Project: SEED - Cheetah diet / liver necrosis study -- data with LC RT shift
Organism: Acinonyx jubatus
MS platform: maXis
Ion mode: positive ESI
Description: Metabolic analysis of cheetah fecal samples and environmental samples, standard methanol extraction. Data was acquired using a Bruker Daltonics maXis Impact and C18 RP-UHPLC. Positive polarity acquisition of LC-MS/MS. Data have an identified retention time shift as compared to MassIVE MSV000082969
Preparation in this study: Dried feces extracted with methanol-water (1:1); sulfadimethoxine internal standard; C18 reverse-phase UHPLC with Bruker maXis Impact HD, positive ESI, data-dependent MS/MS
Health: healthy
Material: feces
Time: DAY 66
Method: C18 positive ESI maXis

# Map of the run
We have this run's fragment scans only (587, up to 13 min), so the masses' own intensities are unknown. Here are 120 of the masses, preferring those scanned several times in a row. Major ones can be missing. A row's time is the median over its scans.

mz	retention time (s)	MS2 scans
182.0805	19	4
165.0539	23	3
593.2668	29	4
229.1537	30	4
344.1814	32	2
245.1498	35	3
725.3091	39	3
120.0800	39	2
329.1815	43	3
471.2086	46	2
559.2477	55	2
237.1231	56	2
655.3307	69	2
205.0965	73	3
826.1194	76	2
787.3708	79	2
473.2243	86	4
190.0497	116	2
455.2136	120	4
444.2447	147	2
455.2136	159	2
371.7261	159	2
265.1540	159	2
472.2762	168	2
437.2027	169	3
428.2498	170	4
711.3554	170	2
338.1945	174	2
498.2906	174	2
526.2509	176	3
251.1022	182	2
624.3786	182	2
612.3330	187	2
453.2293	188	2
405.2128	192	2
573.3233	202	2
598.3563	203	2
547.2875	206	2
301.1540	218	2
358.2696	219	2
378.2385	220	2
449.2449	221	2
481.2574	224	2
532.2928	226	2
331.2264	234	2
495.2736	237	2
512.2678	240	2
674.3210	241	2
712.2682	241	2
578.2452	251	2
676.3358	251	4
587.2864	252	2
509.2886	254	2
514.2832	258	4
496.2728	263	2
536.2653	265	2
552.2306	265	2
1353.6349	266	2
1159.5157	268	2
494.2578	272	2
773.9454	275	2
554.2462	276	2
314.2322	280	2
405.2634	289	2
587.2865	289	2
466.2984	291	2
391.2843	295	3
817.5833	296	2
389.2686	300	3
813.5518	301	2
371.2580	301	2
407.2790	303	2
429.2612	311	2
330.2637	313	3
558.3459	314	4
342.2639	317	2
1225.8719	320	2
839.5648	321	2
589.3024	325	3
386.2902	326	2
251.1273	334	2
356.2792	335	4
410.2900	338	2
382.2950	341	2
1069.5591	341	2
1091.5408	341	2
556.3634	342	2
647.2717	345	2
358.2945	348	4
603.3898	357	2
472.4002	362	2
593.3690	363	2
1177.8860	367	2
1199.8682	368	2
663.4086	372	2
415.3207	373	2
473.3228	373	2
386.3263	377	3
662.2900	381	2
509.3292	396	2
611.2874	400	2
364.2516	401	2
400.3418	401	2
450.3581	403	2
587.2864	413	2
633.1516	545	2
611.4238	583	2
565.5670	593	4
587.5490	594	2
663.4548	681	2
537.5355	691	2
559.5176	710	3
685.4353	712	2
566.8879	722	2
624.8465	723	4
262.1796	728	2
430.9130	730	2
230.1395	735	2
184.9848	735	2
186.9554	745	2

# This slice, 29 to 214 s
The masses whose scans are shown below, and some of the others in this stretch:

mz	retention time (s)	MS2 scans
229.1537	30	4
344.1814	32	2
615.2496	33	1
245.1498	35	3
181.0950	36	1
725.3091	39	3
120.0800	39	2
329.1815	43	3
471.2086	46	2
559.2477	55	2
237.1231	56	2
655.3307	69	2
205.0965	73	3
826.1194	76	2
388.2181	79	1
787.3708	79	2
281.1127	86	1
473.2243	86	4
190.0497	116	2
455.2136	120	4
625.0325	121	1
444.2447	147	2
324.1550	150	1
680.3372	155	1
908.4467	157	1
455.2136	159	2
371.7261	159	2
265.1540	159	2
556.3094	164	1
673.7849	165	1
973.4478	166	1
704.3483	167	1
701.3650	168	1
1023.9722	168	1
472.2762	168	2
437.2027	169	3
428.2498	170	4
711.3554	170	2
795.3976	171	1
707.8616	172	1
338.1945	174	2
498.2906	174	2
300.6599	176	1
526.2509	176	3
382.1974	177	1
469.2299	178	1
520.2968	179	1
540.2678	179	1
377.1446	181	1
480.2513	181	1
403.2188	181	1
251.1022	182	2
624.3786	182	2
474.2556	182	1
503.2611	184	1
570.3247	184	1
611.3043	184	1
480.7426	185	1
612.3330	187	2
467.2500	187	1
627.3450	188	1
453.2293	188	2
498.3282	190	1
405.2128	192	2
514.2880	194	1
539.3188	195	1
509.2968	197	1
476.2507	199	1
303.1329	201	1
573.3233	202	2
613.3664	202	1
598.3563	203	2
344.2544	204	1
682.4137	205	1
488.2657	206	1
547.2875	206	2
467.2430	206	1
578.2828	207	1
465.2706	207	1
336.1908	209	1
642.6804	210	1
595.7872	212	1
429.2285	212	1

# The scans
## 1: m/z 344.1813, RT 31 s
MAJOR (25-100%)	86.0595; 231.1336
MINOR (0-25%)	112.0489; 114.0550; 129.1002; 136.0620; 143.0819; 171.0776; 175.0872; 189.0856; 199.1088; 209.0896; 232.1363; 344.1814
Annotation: C15H26N3O6+; most likely C15H25N3O6 as [M+H]+. No structure assigned. Confidence 0.87.
Peaks: 86.0595 = C4H8NO+; 114.0550 = C5H8NO2+; 136.0620 = C7H8N2O+•; 143.0819 = C6H11N2O2+; 171.0776 = C10H9N3+•; 189.0856 = C7H13N2O4+ (loss of C8H13NO2); 199.1088 = C12H13N3+•; 231.1336 = C10H19N2O4+ (loss of C5H7NO2); 344.1814 = precursor

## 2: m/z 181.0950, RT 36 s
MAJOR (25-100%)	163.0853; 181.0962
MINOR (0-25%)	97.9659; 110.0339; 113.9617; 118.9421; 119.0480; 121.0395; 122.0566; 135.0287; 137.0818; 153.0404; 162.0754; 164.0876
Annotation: By mass alone: 137.0818 C6H9N4+, 110.0339 C4H4N3O+.

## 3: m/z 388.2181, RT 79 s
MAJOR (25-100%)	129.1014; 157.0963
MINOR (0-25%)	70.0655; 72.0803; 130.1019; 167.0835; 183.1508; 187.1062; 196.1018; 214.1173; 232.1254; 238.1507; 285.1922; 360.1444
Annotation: C16H30N5O6+; most likely C16H29N5O6 as [M+H]+. No structure assigned. Confidence 0.93.
Peaks: 72.0803 = C4H10N+; 129.1014 = C6H13N2O+; 157.0963 = C7H13N2O2+; 214.1173 = C9H16N3O3+ (loss of C7H14N2O3)

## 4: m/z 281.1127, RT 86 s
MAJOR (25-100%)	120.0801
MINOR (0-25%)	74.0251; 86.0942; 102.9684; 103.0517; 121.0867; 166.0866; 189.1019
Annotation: Ion formula probably C13H17N2O5+. The call may need more than this one scan. Confidence 0.71.
Peaks: 120.0801 = C8H10N+ (loss of C5H7NO5); 166.0866 = C9H12NO2+ (loss of C4H5NO3); 189.1019 = C11H13N2O+ (loss of C2H4O4)

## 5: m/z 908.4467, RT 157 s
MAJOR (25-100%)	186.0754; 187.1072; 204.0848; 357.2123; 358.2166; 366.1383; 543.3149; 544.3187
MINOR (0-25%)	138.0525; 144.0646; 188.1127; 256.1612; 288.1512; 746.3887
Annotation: By mass alone: 144.0646 C6H10NO3+.

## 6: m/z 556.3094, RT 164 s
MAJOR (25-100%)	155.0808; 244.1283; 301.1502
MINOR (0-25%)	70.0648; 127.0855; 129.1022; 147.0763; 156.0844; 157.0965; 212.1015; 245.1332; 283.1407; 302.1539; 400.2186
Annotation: C24H42N7O8+; most likely C24H41N7O8 as [M+H]+. No structure assigned. Confidence 0.92. Class: Polypeptides.
Peaks: 70.0648 = C4H8N+; 127.0855 = C6H11N2O+; 129.1022 = C6H13N2O+; 147.0763 = C5H11N2O3+; 155.0808 = C7H11N2O2+; 157.0965 = C7H13N2O2+; 212.1015 = C9H14N3O3+; 244.1283 = C10H18N3O4+; 301.1502 = C12H21N4O5+; 400.2186 = C17H30N5O6+ (loss of C7H12N2O2)

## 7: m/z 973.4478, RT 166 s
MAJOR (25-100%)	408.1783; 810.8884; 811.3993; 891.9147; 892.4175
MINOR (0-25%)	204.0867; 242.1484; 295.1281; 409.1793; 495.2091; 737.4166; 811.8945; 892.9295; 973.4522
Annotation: Ion formula probably C38H66N10NaO18+. Another ion of the same compound would help confirm this. Confidence 0.64.
Peaks: 242.1484 = C11H20N3O3+; 892.4175 = C34H63N9NaO17+ (loss of C4H3NO); 973.4522 = precursor

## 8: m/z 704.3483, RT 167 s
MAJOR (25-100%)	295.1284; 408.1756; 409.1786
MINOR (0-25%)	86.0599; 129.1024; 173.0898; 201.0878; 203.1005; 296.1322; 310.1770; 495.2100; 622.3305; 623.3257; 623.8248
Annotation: Ion C36H44F2N9O4+; neutral C36H43F2N9O4, RDBE 19; structure open.
Peaks: 86.0599 = C4H8NO+; 129.1024 = C6H13N2O+

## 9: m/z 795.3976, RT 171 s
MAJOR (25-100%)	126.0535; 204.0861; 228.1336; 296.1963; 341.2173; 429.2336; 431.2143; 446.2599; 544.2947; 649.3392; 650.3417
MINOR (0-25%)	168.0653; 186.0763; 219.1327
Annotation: Mass differences fit C6H10O4 to 649.3392. By mass alone: 168.0653 C8H10NO3+.

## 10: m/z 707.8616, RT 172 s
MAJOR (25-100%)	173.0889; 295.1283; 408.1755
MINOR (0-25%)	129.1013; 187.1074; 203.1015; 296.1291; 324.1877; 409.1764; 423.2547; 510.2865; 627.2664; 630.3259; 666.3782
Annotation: No annotation.

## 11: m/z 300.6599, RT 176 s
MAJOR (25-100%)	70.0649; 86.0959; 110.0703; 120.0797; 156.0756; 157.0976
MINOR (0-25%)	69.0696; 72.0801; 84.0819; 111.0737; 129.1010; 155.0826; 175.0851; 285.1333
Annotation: By mass alone: 86.0959 C5H12N+, 72.0801 C4H10N+, 70.0649 C4H8N+, 69.0696 C5H9+. Often a marker: 86.0959 (leucine or isoleucine immonium), 70.0649 (proline immonium); isomers are possible.

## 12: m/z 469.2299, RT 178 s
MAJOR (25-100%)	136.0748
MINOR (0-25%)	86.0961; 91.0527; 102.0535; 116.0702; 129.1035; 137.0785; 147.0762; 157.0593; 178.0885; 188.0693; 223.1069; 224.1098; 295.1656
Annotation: C21H33N4O8+; most likely C21H32N4O8 as [M+H]+. No structure assigned. Confidence 0.94. Class: Polypeptides.
Peaks: 136.0748 = C8H10NO+; 147.0762 = C5H11N2O3+; 157.0593 = C6H9N2O3+; 223.1069 = C11H15N2O3+

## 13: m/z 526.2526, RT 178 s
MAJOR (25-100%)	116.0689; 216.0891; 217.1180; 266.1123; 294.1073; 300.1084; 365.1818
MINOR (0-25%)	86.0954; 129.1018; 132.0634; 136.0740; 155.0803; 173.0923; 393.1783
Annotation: By mass alone: 129.1018 C6H13N2O+, 86.0954 C5H12N+. Often a marker: 86.0954 (leucine or isoleucine immonium); isomers are possible.

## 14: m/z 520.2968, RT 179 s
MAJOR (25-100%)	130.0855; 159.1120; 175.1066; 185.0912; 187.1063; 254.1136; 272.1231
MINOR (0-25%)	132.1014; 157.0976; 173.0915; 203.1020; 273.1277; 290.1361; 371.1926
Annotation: C22H42N5O9+; most likely C22H41N5O9 as [M+H]+. No structure assigned. Confidence 0.97.
Peaks: 130.0855 = C6H12NO2+; 132.1014 = C6H14NO2+; 159.1120 = C7H15N2O2+; 173.0915 = C7H13N2O3+; 175.1066 = C7H15N2O3+; 185.0912 = C8H13N2O3+; 187.1063 = C8H15N2O3+; 203.1020 = C8H15N2O4+; 254.1136 = C11H16N3O4+; 272.1231 = C11H18N3O5+

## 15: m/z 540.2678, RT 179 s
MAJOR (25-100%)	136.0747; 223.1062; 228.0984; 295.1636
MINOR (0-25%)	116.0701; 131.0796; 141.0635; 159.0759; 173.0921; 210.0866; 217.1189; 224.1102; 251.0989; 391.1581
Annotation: [M+H]+ of C24H37N5O9; a weak lead is CCC(C)C(NC(=O)C(C)NC(=O)C(Cc1ccc(O)cc1)NC(=O)C(N)CO)C(=O)NC(CO)C(=O)O or something close to it. Confidence 0.51.
Peaks: 116.0701 = C5H10NO2+; 136.0747 = C8H10NO+; 159.0759 = C6H11N2O3+; 173.0921 = C7H13N2O3+; 210.0866 = C9H12N3O3+; 223.1062 = C11H15N2O3+; 228.0984 = C11H16O5+•; 295.1636 = C15H23N2O4+; 391.1581 = C18H23N4O6+ (loss of C6H15NO3)

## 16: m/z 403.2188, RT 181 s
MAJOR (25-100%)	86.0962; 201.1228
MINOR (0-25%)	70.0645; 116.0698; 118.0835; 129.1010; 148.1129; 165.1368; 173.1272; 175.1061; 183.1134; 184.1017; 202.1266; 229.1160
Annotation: C17H31N4O7+; most likely C17H30N4O7 as [M+H]+. No structure assigned. Confidence 0.95.
Candidates for C17H30N4O7 [M+H]+, with the chance of each: CC(C)CC(NC(=O)C(N)CC(=O)O)C(=O)NCC(=O)NC(C(=O)O)C(C)C (in silico) 5%; CCC(C)C(NC(=O)C(N)CC(=O)O)C(=O)NCC(=O)NC(C(=O)O)C(C)C (in silico) 5%; not listed 90%
Peaks: 70.0645 = C4H8N+; 86.0962 = C5H12N+; 116.0698 = C5H10NO2+; 129.1010 = C6H13N2O+; 173.1272 = C8H17N2O2+; 175.1061 = C7H15N2O3+; 201.1228 = C9H17N2O3+

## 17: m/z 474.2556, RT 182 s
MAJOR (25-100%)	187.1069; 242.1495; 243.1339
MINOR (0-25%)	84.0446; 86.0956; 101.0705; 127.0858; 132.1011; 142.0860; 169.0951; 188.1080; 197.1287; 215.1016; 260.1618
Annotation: C20H36N5O8+; most likely C20H35N5O8 as [M+H]+. No structure assigned. Confidence 0.93.
Peaks: 84.0446 = C4H6NO+; 86.0956 = C5H12N+; 101.0705 = C4H9N2O+; 127.0858 = C6H11N2O+; 132.1011 = C6H14NO2+; 142.0860 = C7H12NO2+; 187.1069 = C8H15N2O3+; 197.1287 = C10H17N2O2+; 215.1016 = C9H15N2O4+; 242.1495 = C11H20N3O3+; 243.1339 = C11H19N2O4+

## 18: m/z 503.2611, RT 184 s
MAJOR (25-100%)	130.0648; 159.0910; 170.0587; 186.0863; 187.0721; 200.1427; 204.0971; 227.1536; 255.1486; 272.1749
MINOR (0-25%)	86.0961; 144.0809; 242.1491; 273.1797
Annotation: C24H35N6O6+; most likely C24H34N6O6 as [M+H]+. No structure assigned. Confidence 0.99. Class: Polypeptides.
Candidates for C24H34N6O6 [M+H]+, with the chance of each: CC(C)CC(NC(=O)C(N)Cc1c[nH]c2ccccc12)C(=O)NC(CCC(N)=O)C(=O)NCC(=O)O (in silico) 14%; CCC(C)C(NC(=O)C(N)Cc1c[nH]c2ccccc12)C(=O)NC(CCC(N)=O)C(=O)NCC(=O)O (in silico) 5%; not listed 81%
Peaks: 86.0961 = C5H12N+; 130.0648 = C9H8N+; 144.0809 = C10H10N+; 159.0910 = C10H11N2+; 170.0587 = C11H8NO+; 186.0863 = C7H12N3O3+; 187.0721 = C8H7N6+; 200.1427 = C14H18N+; 204.0971 = C7H14N3O4+; 227.1536 = C15H19N2+; 242.1491 = C11H20N3O3+; 255.1486 = C16H19N2O+; 272.1749 = C16H22N3O+

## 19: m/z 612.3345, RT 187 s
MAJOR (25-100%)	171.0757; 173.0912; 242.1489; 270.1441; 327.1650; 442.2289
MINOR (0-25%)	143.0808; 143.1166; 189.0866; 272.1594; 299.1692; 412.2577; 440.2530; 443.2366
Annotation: Ion formula probably C27H46N7O9+. Confidence 0.69.
Peaks: 143.0808 = C6H11N2O2+; 143.1166 = C7H15N2O+; 171.0757 = C7H11N2O3+; 173.0912 = C7H13N2O3+; 242.1489 = C11H20N3O3+; 272.1594 = C12H22N3O4+; 412.2577 = C24H34N3O3+; 440.2530 = C25H34N3O4+; 442.2289 = C19H32N5O7+ (loss of C8H14N2O2); 443.2366 = C21H35N2O8+ (loss of C6H11N5O)

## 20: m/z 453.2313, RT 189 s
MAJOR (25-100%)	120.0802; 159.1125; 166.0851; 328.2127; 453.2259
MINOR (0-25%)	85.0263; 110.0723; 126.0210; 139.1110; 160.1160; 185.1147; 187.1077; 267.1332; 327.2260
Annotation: By mass alone: 159.1125 C7H15N2O2+, 120.0802 C8H10N+. Often a marker: 120.0802 (phenylalanine immonium); isomers are possible.

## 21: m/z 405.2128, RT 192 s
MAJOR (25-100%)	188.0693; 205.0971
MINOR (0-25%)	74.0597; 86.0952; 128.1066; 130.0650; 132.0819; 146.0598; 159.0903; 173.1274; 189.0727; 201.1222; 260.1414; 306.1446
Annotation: [M+H]+ of C20H28N4O5; probably CC(C)C(N)C(=O)NC(C(=O)NC(Cc1c[nH]c2ccccc12)C(=O)O)C(C)O or a near isomer. Confidence 0.73.
Peaks: 74.0597 = C3H8NO+; 86.0952 = C5H12N+; 128.1066 = C7H14NO+; 130.0650 = C9H8N+; 146.0598 = C9H8NO+; 159.0903 = C10H11N2+; 173.1274 = C8H17N2O2+; 188.0693 = C11H10NO2+; 201.1222 = C9H17N2O3+; 205.0971 = C11H13N2O2+; 260.1414 = C19H18N+; 306.1446 = C15H20N3O4+ (loss of C5H9NO)

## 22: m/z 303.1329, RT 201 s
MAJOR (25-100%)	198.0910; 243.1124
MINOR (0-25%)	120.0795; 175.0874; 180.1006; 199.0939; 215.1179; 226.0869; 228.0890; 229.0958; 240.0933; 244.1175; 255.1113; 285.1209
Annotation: Ion formula probably C16H19N2O4+. Confidence 0.70.
Candidates for C16H18N2O4 [M+H]+, with the chance of each: C=CC1=C(C)C(=O)NC1=CC1=C(C)C(CCC(=O)O)C(=O)N1 6%; C=CC1=C(C)C(=CC2=C(C)C(CCC(=O)O)C(=O)N2)NC1=O 5%; not listed 89%
Peaks: 120.0795 = C8H10N+ (loss of C8H9NO4); 180.1006 = C10H14NO2+ (loss of C6H5NO2); 198.0910 = C13H12NO+ (loss of C3H7NO3); 215.1179 = C13H15N2O+ (loss of C3H4O3); 228.0890 = C13H12N2O2+•; 229.0958 = C13H13N2O2+ (loss of C3H6O2); 243.1124 = C14H15N2O2+ (loss of C2H4O2); 255.1113 = C15H15N2O2+ (loss of CH4O2)

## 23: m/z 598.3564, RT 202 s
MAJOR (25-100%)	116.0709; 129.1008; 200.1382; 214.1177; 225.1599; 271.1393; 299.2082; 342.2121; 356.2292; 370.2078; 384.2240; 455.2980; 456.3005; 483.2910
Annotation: C27H48N7O8+; most likely C27H47N7O8 as [M+H]+. No structure assigned. Confidence 0.80.
Peaks: 116.0709 = C5H10NO2+; 200.1382 = C9H18N3O2+; 214.1177 = C9H16N3O3+; 225.1599 = C12H21N2O2+; 271.1393 = C11H19N4O4+; 370.2078 = C16H28N5O5+; 483.2910 = C22H39N6O6+ (loss of C5H9NO2)

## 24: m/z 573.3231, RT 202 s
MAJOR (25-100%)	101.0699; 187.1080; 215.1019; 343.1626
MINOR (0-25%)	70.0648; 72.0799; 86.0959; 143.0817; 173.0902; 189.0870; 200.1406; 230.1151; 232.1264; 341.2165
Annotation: C25H45N6O9+; most likely C25H44N6O9 as [M+H]+. No structure assigned. Confidence 0.88. Class: Carboxylic acids and derivatives.
Candidates for C25H44N6O9 [M+H]+, with the chance of each: CC(C)CC(NC(=O)C(CCC(N)=O)NC(=O)C(NC(=O)C(N)CC(=O)O)C(C)C)C(=O)NC(C(=O)O)C(C)C (in silico) 7%; CCC(C)C(NC(=O)C(CCC(N)=O)NC(=O)C(NC(=O)C(N)CC(=O)O)C(C)C)C(=O)NC(C(=O)O)C(C)C (in silico) 4%; not listed 89%
Peaks: 70.0648 = C4H8N+; 72.0799 = C4H10N+; 86.0959 = C5H12N+; 101.0699 = C4H9N2O+; 143.0817 = C6H11N2O2+; 187.1080 = C8H15N2O3+; 215.1019 = C9H15N2O4+; 343.1626 = C16H25NO7+•

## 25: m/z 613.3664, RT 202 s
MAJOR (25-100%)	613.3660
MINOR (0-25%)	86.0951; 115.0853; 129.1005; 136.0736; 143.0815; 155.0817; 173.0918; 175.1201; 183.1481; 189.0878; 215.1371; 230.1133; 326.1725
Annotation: C27H49N8O8+; most likely C27H48N8O8 as [M+H]+. No structure assigned. A better scan would help confirm this. Confidence 0.87.
Peaks: 115.0853 = C5H11N2O+; 136.0736 = C6H8N4+•; 143.0815 = C6H11N2O2+; 155.0817 = C7H11N2O2+; 173.0918 = C7H13N2O3+; 183.1481 = C10H19N2O+; 189.0878 = C8H9N6+; 613.3660 = precursor

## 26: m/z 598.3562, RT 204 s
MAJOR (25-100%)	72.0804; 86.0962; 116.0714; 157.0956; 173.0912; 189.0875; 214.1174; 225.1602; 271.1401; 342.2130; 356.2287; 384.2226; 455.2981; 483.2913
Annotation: C27H48N7O8+; most likely C27H47N7O8 as [M+H]+. No structure assigned. Confidence 0.79.
Peaks: 72.0804 = C4H10N+; 86.0962 = C5H12N+; 173.0912 = C7H13N2O3+; 189.0875 = C8H9N6+; 214.1174 = C9H16N3O3+; 342.2130 = C15H28N5O4+; 356.2287 = C16H30N5O4+; 384.2226 = C17H30N5O5+

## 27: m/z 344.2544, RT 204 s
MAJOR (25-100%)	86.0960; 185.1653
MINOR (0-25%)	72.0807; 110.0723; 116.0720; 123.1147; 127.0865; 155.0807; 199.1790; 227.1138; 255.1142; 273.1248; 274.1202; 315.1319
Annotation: Ion formula probably C17H34N3O4+. Confidence 0.66.
Candidates for C17H33N3O4 [M+H]+, with the chance of each: Leu-Ile-Val, CCC(C)C(NC(=O)C(N)CC(C)C)C(=O)NC(C(=O)O)C(C)C 5%; CCCC(NC(=O)C(NC(=O)C(N)CC(C)C)C(C)CC)C(=O)O (in silico) 5%; Leu-Val-Ile, CCC(C)C(NC(=O)C(NC(=O)C(N)CC(C)C)C(C)C)C(=O)O 4%; not listed 86%
Peaks: 72.0807 = C4H10N+; 86.0960 = C5H12N+; 127.0865 = C6H11N2O+; 155.0807 = C7H11N2O2+ (loss of C10H23NO2); 199.1790 = C11H23N2O+ (loss of C6H11NO3)

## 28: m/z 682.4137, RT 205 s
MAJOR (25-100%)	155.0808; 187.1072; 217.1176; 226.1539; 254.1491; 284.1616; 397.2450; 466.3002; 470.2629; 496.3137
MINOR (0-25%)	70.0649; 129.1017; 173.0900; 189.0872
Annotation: Ion formula probably C32H56N7O9+. Confidence 0.65.
Peaks: 70.0649 = C4H8N+; 129.1017 = C6H13N2O+; 155.0808 = C7H11N2O2+; 187.1072 = C8H15N2O3+; 217.1176 = C9H17N2O4+; 226.1539 = C11H20N3O2+; 254.1491 = C12H20N3O3+; 284.1616 = C14H18N7+; 496.3137 = C29H42N3O4+

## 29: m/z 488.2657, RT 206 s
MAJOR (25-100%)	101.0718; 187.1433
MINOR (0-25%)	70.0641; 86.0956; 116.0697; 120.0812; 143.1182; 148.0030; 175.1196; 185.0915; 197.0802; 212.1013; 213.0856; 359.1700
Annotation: By mass alone: 116.0697 C5H10NO2+, 86.0956 C5H12N+. Often a marker: 86.0956 (leucine or isoleucine immonium); isomers are possible.

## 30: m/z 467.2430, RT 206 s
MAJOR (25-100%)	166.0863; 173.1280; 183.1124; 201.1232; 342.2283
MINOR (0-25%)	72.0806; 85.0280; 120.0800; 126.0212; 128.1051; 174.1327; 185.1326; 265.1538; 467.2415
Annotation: C20H39N2O8S+; most likely C20H38N2O8S as [M+H]+. No structure assigned. A better scan would help confirm this. Confidence 0.80.
Candidates for C20H38N2O8S [M+H]+, with the chance of each: C[N+](C)(C)CC(CC(=O)[O-])OC(=O)CCCCCCCCCC(=O)NCCS(=O)(=O)O (in silico) 16%; not listed 84%
Peaks: 72.0806 = C4H10N+; 85.0280 = C4H5O2+; 120.0800 = C8H10N+; 126.0212 = C2H8NO3S+; 166.0863 = C9H12NO2+; 173.1280 = C8H17N2O2+; 183.1124 = C9H15N2O2+; 185.1326 = C14H17+; 201.1232 = C9H17N2O3+; 467.2415 = precursor

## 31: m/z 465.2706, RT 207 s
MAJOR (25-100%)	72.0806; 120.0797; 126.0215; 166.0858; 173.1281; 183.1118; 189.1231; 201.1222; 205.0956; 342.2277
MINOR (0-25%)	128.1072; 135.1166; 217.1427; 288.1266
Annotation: Ion formula probably C23H37N4O6+. Confidence 0.77.
Candidates for C23H36N4O6 [M+H]+, with the chance of each: CC(C)CC(NC(=O)C(N)CO)C(=O)NC(Cc1ccccc1)C(=O)NC(C(=O)O)C(C)C 7%; CC(C)C(NC(=O)C(N)C(C)O)C(=O)NC(C(=O)NC(Cc1ccccc1)C(=O)O)C(C)C (in silico) 4%; CCC(C)C(NC(=O)C(N)CO)C(=O)NC(C(=O)NC(Cc1ccccc1)C(=O)O)C(C)C (in silico) 3%; not listed 86%
Peaks: 72.0806 = C4H10N+; 120.0797 = C8H10N+; 128.1072 = C7H14NO+; 135.1166 = C10H15+; 166.0858 = C9H12NO2+; 173.1281 = C8H17N2O2+; 183.1118 = C9H15N2O2+; 189.1231 = C8H17N2O3+; 201.1222 = C9H17N2O3+; 205.0956 = C11H13N2O2+; 217.1427 = C11H21O4+; 342.2277 = C18H32NO5+ (loss of C5H5N3O)

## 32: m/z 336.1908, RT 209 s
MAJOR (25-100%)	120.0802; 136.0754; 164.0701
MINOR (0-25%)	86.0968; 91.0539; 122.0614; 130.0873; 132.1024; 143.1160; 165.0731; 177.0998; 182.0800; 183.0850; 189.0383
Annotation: [M+H]+ of C17H25N3O4; a weak lead is Gly-Leu-Phe, CC(C)CC(NC(=O)CN)C(=O)NC(Cc1ccccc1)C(=O)O or something close to it. Confidence 0.50.
Candidates for C17H25N3O4 [M+H]+, with the chance of each: Gly-Leu-Phe, CC(C)CC(NC(=O)CN)C(=O)NC(Cc1ccccc1)C(=O)O 13%; Leu-Gly-Phe, CC(C)CC(N)C(=O)NCC(=O)NC(Cc1ccccc1)C(=O)O 4%; Gly-Ile-Phe, CCC(C)C(NC(=O)CN)C(=O)NC(Cc1ccccc1)C(=O)O 4%; not listed 79%
Peaks: 86.0968 = C5H12N+; 91.0539 = C7H7+; 120.0802 = C8H10N+; 132.1024 = C6H14NO2+; 136.0754 = C8H10NO+; 164.0701 = C9H10NO2+ (loss of C8H16N2O2); 182.0800 = C9H12NO3+ (loss of C8H14N2O)

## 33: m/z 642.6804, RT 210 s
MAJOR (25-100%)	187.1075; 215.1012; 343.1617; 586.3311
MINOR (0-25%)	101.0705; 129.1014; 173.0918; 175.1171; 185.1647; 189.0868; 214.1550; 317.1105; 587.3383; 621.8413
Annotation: By mass alone: 101.0705 C4H9N2O+.

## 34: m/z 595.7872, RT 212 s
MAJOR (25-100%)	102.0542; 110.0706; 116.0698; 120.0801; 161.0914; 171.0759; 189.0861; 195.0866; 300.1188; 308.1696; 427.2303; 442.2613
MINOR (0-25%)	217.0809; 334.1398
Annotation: By mass alone: 171.0759 C7H11N2O3+, 161.0914 C6H13N2O3+, 120.0801 C8H10N+, 116.0698 C5H10NO2+, 110.0706 C5H8N3+, 102.0542 C4H8NO2+. Often a marker: 120.0801 (phenylalanine immonium), 110.0706 (histidine immonium); isomers are possible.

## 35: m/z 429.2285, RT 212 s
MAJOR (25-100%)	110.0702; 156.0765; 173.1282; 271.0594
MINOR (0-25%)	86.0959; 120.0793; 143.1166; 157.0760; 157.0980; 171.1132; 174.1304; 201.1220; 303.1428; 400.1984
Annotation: By mass alone: 157.0760 C10H9N2+, 110.0702 C5H8N3+, 86.0959 C5H12N+. Often a marker: 110.0702 (histidine immonium), 86.0959 (leucine or isoleucine immonium); isomers are possible.

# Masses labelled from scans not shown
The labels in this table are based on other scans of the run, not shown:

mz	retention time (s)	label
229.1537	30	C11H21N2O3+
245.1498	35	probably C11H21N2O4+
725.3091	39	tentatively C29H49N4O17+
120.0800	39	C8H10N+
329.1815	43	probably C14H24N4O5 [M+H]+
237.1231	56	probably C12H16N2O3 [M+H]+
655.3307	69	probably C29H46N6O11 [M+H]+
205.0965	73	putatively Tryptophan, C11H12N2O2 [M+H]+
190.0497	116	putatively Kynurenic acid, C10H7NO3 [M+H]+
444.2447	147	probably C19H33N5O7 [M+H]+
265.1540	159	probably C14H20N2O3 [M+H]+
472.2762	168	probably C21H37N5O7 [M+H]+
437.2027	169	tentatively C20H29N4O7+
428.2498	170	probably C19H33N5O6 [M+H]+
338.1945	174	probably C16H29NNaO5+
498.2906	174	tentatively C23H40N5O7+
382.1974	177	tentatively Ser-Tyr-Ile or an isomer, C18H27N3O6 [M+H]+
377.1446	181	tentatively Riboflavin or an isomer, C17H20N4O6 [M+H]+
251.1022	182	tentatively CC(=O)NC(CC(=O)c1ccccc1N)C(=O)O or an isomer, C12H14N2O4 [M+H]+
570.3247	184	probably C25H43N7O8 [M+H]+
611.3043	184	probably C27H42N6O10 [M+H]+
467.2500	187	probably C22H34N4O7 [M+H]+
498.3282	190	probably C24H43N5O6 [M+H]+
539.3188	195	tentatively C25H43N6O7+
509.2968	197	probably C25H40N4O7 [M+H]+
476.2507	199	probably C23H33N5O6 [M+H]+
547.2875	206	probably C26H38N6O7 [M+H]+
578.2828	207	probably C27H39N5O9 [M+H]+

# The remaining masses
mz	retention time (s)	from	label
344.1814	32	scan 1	probably C15H25N3O6 [M+H]+
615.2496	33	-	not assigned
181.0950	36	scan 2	not assigned
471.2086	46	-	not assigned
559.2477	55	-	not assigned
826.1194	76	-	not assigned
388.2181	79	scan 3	probably C16H29N5O6 [M+H]+
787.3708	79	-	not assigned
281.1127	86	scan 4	tentatively C13H17N2O5+
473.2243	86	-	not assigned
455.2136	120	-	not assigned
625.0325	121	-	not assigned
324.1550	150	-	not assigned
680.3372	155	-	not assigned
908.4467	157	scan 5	not assigned
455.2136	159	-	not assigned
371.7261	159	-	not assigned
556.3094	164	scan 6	probably C24H41N7O8 [M+H]+
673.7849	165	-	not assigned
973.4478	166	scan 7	tentatively C38H66N10NaO18+
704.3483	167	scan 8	C36H44F2N9O4+
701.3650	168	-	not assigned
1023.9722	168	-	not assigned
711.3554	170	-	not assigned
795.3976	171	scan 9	not assigned
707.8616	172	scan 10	not assigned
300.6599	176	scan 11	not assigned
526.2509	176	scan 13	not assigned
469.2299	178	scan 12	probably C21H32N4O8 [M+H]+
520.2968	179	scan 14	probably C22H41N5O9 [M+H]+
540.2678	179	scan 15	tentatively CCC(C)C(NC(=O)C(C)NC(=O)C(Cc1ccc(O)cc1)NC(=O)C(N)CO)C(=O)NC(CO)C(=O)O or an isomer, C24H37N5O9 [M+H]+
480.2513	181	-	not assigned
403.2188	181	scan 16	probably C17H30N4O7 [M+H]+
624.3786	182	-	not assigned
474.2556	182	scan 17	probably C20H35N5O8 [M+H]+
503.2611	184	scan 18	probably C24H34N6O6 [M+H]+
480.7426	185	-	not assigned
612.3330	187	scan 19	tentatively C27H46N7O9+
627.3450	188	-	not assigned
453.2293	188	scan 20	not assigned
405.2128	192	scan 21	likely CC(C)C(N)C(=O)NC(C(=O)NC(Cc1c[nH]c2ccccc12)C(=O)O)C(C)O or an isomer, C20H28N4O5 [M+H]+
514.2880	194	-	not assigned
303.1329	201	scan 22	tentatively C16H19N2O4+
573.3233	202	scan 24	probably C25H44N6O9 [M+H]+
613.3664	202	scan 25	probably C27H48N8O8 [M+H]+
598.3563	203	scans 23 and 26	probably C27H47N7O8 [M+H]+
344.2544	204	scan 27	tentatively C17H34N3O4+
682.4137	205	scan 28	tentatively C32H56N7O9+
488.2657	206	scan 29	not assigned
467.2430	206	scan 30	probably C20H38N2O8S [M+H]+
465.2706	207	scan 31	tentatively C23H37N4O6+
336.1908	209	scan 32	tentatively Gly-Leu-Phe or an isomer, C17H25N3O4 [M+H]+
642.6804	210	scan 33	not assigned
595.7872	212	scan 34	not assigned
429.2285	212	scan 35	not assigned